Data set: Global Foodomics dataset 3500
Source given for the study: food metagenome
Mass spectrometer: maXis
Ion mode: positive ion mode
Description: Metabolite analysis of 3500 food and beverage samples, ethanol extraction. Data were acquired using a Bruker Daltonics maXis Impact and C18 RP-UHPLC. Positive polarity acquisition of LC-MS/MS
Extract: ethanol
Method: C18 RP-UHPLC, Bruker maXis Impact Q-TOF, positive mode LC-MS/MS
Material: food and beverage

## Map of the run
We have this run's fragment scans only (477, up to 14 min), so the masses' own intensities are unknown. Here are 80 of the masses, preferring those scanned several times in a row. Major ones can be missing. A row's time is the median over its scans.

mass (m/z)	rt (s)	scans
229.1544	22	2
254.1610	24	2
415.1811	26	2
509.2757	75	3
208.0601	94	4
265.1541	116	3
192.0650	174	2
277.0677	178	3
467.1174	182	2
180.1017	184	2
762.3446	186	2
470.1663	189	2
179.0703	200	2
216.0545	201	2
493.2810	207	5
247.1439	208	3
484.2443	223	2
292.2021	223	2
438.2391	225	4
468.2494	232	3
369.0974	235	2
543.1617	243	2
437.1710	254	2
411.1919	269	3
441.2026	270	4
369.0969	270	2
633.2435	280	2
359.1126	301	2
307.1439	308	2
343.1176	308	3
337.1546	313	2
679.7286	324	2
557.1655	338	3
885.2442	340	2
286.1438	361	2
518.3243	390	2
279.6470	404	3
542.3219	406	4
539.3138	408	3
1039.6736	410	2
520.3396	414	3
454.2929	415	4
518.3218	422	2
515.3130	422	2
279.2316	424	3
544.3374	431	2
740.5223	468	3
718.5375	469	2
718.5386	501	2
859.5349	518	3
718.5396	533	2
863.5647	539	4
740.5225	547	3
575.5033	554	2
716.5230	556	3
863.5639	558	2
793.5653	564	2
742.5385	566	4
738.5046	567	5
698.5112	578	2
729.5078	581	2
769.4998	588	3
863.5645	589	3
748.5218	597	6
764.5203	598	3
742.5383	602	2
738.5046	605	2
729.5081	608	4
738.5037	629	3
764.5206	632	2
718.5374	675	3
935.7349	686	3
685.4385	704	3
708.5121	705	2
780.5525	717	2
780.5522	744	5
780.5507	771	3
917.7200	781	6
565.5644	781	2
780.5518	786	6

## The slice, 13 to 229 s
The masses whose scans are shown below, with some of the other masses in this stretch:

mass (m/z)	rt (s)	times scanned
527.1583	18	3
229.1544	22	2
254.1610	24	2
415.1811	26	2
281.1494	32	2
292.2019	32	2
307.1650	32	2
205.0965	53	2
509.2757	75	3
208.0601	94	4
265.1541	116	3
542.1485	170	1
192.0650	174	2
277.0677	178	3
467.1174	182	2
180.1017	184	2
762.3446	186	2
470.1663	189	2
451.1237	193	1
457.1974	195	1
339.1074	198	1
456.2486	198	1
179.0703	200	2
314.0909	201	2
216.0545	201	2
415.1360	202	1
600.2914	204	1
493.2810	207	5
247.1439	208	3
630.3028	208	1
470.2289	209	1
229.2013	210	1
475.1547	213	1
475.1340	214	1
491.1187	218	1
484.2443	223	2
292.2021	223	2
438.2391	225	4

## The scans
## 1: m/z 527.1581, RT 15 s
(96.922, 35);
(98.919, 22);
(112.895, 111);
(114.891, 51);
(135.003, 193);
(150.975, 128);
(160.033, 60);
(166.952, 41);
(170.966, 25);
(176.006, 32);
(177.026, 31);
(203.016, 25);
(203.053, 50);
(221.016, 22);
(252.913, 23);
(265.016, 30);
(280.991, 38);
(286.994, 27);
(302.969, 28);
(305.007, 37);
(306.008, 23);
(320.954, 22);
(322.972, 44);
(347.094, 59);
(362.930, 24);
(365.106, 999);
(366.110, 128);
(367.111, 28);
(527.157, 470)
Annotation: Likely formula C18H32O16 ([M+Na]+, ion C18H32NaO16+). Estimated probability 0.71.
Peak assignments:
  203.053 C6H12NaO6+
  347.094 C12H20NaO10+
  527.157 C18H32NaO16+ (precursor)

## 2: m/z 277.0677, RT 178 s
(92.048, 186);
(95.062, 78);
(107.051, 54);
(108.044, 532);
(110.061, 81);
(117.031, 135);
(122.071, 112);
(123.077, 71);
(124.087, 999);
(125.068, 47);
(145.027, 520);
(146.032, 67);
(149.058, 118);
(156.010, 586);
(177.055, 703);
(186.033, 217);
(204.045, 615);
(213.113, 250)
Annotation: Composition C12H14NaO6+; not identified further. This ion alone may not settle the call.

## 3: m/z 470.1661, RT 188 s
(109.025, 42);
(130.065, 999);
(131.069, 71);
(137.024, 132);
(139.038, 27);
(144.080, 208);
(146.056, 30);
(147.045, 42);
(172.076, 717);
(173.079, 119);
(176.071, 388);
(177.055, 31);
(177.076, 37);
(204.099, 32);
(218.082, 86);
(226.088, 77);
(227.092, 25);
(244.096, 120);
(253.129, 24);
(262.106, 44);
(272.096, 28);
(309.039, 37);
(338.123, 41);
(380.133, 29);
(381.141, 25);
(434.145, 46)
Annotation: Likely formula C21H27NO11 ([M+H]+, ion C21H28NO11+). Estimated probability 0.98.
Peak assignments:
  130.065 C9H8N+
  137.024 C7H5O3+
  144.080 C10H10N+
  172.076 C11H10NO+
  176.071 C10H10NO2+
  218.082 C12H12NO3+
  244.096 C14H14NO3+
  262.106 C14H16NO4+
  338.123 C16H20NO7+
  434.145 C21H24NO9+ loss of 2 H2O
Structure candidates for C21H27NO11 [M+H]+, most likely first:
  O=C(Cc1cn(C2OC(CO)C(O)C2O)c2ccccc12)OCC1OC(O)C(O)C(O)C1O (in silico): 0.09
  O=C(O)Cc1cn(C2OCC(O)C(O)C2OC2OC(CO)C(O)C(O)C2O)c2ccccc12: 0.04
  O=C(Cc1cn(C2OC(CO)C(O)C2O)c2ccccc12)OC1OC(CO)C(O)C(O)C1O (in silico): 0.03
  other: 0.84

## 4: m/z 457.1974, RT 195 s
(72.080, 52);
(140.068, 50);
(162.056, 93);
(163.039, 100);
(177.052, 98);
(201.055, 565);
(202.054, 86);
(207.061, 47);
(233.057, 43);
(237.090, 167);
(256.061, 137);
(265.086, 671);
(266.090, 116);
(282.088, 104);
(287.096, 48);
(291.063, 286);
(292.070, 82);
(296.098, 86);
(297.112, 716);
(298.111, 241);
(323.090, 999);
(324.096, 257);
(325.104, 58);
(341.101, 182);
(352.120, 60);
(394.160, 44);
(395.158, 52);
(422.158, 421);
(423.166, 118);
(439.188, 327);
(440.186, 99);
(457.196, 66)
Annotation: Neutral losses: H2O to 439.188, H2O + NH3 to 422.158. Fragments with one fitting formula: 72.080 C4H10N+. No formula scored well. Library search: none.

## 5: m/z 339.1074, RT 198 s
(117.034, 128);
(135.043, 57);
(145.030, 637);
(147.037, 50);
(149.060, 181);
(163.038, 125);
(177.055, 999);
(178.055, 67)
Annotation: Composition C16H19O8+; not identified further. Estimated probability 0.99.
Peak assignments:
  117.034 C8H5O+
  135.043 C8H7O2+
  149.060 C9H9O2+
  163.038 C9H7O3+
  177.055 C10H9O3+

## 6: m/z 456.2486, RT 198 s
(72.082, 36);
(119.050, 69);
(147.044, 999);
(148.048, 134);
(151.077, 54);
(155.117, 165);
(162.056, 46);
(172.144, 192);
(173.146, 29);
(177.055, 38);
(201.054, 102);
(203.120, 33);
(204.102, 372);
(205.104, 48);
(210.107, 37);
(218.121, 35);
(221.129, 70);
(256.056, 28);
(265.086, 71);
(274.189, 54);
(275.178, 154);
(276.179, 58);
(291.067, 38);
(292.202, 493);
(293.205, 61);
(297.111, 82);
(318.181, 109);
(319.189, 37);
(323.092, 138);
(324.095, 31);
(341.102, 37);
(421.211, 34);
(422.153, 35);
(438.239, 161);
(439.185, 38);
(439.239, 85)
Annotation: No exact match. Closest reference: Dicoumaroyl Spermidine, O=C(C=Cc1ccc(O)cc1)NCCCCNCCCNC(=O)C=Cc1ccc(O)cc1 ([M+H]+ 438.2387), shifted by +18.0106 (+H2O). (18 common, 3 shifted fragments) That gives C25H34N3O5+. The formula is firmer than the structure.
Peak assignments:
  147.044 C9H7O2+
  172.144 C8H18N3O+
  204.102 C12H14NO2+
  221.129 C12H17N2O2+
  274.189 C16H24N3O+
  275.178 C21H23+
  292.202 C16H26N3O2+
  421.211 C25H29N2O4+ loss of H2O + NH3
  438.239 C25H32N3O4+ loss of H2O

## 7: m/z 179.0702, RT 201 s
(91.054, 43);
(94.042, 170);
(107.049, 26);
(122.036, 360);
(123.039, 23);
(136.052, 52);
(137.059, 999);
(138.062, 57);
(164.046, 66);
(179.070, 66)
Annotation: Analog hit: Cantharidin | CC12C(=O)OC(=O)C1(C)C1CCC2O1 | [M+H]+ | delta -18.0106 | -H2O. (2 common, 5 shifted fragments) That gives C10H11O3+. Likely change: water lost: an anhydro form, or an in-source dehydration ion of the same compound. The link is tentative.
Peak assignments:
  91.054 C7H7+ loss of C3H4O3
  94.042 C6H6O+•
  122.036 C7H6O2+•
  137.059 C8H9O2+ loss of C2H2O
  179.070 C10H11O3+ (precursor)

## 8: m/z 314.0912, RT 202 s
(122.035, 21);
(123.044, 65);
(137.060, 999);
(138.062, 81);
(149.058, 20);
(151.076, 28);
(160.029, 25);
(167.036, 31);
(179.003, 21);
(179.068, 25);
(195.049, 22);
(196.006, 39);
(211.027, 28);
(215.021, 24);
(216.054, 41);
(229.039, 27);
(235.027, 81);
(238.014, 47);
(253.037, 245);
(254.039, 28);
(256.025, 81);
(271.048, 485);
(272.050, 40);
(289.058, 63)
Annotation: No formula scored well. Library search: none.

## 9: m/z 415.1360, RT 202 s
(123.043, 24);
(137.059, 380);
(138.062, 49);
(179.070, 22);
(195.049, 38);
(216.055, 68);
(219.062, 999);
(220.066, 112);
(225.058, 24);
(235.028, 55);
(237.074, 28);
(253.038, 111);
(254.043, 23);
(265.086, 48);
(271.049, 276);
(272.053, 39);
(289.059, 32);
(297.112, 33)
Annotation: Tentative composition C20H24NaO8+. Estimated probability 0.76.
Peak assignments:
  137.059 C8H9O2+
  219.062 C10H12NaO4+
  265.086 C17H13O3+

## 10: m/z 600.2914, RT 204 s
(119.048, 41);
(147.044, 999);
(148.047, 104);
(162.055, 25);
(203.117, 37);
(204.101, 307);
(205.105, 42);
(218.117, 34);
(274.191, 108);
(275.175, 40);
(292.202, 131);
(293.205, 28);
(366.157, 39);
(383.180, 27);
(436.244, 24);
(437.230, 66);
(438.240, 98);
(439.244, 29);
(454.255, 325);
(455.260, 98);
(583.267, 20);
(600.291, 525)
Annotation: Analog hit: Dicoumaroyl Spermidine | O=C(C=Cc1ccc(O)cc1)NCCCCNCCCNC(=O)C=Cc1ccc(O)cc1 | [M+H]+ | delta +162.0528 | +C6H10O5. 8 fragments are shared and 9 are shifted. So [M+H]+ of C31H41N3O9. Reads as a hexose added (glycoside). The link is tentative.
Peak assignments:
  119.048 C8H7O+
  147.044 C9H7O2+
  203.117 C12H15N2O+
  204.101 C12H14NO2+
  274.191 C16H24N3O+
  275.175 C16H23N2O2+
  292.202 C16H26N3O2+
  383.180 C18H27N2O7+
  436.244 C22H34N3O6+
  438.240 C25H32N3O4+
  600.291 C31H42N3O9+ (precursor)

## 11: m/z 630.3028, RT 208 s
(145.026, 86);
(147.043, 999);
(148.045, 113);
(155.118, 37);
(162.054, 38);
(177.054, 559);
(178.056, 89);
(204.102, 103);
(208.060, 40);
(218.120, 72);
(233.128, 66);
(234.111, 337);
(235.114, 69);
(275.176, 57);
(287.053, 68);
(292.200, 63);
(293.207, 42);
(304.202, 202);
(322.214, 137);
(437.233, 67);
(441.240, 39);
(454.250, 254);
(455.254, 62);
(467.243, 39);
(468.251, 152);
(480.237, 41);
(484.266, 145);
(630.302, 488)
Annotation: Likely formula C32H43N3O10 ([M+H]+, ion C32H44N3O10+). Estimated probability 0.98.
Peak assignments:
  147.043 C9H7O2+
  177.054 C10H9O3+
  204.102 C12H14NO2+
  233.128 C13H17N2O2+
  234.111 C13H16NO3+
  275.176 C16H23N2O2+
  292.200 C16H26N3O2+
  293.207 C13H29N2O5+
  304.202 C17H26N3O2+
  437.233 C27H33O5+
  454.250 C29H32N3O2+
  630.302 C32H44N3O10+ (precursor)

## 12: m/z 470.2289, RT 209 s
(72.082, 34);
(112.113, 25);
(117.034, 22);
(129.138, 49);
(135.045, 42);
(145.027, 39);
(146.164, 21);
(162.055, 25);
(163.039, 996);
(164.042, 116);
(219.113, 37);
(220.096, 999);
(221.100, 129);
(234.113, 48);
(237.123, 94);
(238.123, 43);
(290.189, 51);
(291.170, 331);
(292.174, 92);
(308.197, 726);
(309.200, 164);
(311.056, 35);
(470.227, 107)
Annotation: [M+H]+, C25H31N3O6, O=C(C=Cc1ccc(O)c(O)c1)NCCCCNCCCNC(=O)C=Cc1ccc(O)c(O)c1, Di-caffeoyl-spermidine [level 2].
Peak assignments:
  129.138 C7H17N2+
  146.164 C7H20N3+
  163.039 C9H7O3+ caffeoyl acylium
  220.096 C12H14NO3+ (piece *CCCNC(=O)C=Cc1ccc(O)c(O)c1)
  234.113 C13H16NO3+ (piece *CCCCNC(=O)C=Cc1ccc(O)c(O)c1)
  291.170 C16H23N2O3+
  308.197 C16H26N3O3+
  470.227 C25H32N3O6+ (precursor)

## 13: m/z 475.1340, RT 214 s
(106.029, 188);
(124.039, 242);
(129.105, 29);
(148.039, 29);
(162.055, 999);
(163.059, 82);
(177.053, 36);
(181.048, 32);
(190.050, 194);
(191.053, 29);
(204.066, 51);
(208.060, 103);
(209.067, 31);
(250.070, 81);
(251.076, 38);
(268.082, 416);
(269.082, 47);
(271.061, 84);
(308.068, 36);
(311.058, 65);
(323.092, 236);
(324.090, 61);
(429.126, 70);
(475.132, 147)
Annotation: Candidate ion formulas, none certain: C22H23N2O10+, score 0.60. Top candidate: [M+H]+ of C22H22N2O10. Under C22H23N2O10+: peaks explained: 429.126 C21H21N2O8+, 323.092 C19H15O5+, 271.061 C15H11O5+, 269.082 C16H13O4+, 268.082 C12H14NO6+, 250.070 C12H12NO5+, 208.060 C10H10NO4+, 204.066 C11H10NO3+, 190.050 C10H8NO3+, 162.055 C9H8NO2+, 124.039 C6H6NO2+, 106.029 C6H4NO+. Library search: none.

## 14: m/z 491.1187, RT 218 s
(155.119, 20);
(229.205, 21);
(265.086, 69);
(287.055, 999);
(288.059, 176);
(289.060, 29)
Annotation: Composition C23H23O12+; not identified further. Estimated probability 1.00. Likely class: Flavonoids.
Peak assignments:
  265.086 C17H13O3+
  287.055 C15H11O6+
Structure candidates for C23H23O12 [M]+, most likely first:
  Cyanidin 3-(6''-acetyl-galactoside), CC(=O)OCC1OC(Oc2cc3c(O)cc(O)cc3[o+]c2-c2ccc(O)c(O)c2)C(O)C(O)C1O: 0.10
  other: 0.90

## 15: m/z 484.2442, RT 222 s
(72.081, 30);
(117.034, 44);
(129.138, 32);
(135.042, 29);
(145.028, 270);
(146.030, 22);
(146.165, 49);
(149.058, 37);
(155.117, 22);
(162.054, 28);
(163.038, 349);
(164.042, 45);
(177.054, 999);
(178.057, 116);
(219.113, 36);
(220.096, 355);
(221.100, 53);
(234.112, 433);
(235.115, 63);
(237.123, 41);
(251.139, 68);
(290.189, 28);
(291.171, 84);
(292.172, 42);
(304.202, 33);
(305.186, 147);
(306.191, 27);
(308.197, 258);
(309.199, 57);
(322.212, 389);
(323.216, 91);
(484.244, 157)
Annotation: Level 3: C26H33N3O6 | [M+H]+ | Caffeoyl,feruloyl-spermidine or isomer | COc1cc(C=CC(=O)NCCCCNCCCNC(=O)C=Cc2ccc(O)c(O)c2)ccc1O.
Peak assignments:
  163.038 C9H7O3+
  177.054 C10H9O3+
  220.096 C12H14NO3+
  291.171 C16H23N2O3+
  308.197 C16H26N3O3+
  322.212 C17H28N3O3+
  484.244 C26H34N3O6+ (precursor)

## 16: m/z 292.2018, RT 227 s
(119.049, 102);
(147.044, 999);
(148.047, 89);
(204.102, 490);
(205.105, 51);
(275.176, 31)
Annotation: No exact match. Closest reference: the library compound, NCCCCNCCCNC(=O)C=Cc1ccccc1 ([M+H]+ 276.2070), shifted by +15.9949 (+O). 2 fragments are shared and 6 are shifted. That gives C16H25N3O2 ([M+H]+). The formula is firmer than the structure.
Peak assignments:
  119.049 C8H7O+
  147.044 C9H7O2+
  204.102 C12H14NO2+ loss of C4H12N2
  275.176 C16H23N2O2+ loss of NH3

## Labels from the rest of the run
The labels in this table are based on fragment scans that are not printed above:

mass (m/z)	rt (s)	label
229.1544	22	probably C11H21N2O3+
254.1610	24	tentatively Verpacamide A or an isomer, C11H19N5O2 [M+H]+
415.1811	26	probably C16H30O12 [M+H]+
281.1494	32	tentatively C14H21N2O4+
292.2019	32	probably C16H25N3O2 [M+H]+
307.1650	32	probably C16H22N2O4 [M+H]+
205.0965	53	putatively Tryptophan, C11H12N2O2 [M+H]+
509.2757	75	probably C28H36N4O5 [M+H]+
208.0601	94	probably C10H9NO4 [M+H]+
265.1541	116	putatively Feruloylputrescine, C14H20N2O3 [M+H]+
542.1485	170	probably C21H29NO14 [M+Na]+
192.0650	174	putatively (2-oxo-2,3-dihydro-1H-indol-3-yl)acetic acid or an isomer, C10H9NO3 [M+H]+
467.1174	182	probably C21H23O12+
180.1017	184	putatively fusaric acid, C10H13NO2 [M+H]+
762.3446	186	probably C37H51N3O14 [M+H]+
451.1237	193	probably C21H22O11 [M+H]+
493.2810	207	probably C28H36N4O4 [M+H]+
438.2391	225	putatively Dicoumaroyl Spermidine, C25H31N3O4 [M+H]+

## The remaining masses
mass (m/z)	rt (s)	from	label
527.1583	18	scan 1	probably C18H32O16 [M+Na]+
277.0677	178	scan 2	probably C12H14NaO6+
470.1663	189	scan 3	probably C21H27NO11 [M+H]+
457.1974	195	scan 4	unassigned
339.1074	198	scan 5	C16H19O8+
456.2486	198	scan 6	C25H34N3O5+
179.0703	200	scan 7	C10H11O3+
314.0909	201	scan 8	unassigned
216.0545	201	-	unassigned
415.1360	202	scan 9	tentatively C20H24NaO8+
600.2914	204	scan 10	probably C31H41N3O9 [M+H]+
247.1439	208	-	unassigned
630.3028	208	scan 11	probably C32H43N3O10 [M+H]+
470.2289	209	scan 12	putatively Di-caffeoyl-spermidine, C25H31N3O6 [M+H]+
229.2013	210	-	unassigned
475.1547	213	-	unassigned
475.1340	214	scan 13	unassigned
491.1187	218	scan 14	C23H23O12+
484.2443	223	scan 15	tentatively Caffeoyl,feruloyl-spermidine or an isomer, C26H33N3O6 [M+H]+
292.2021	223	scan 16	probably C16H25N3O2 [M+H]+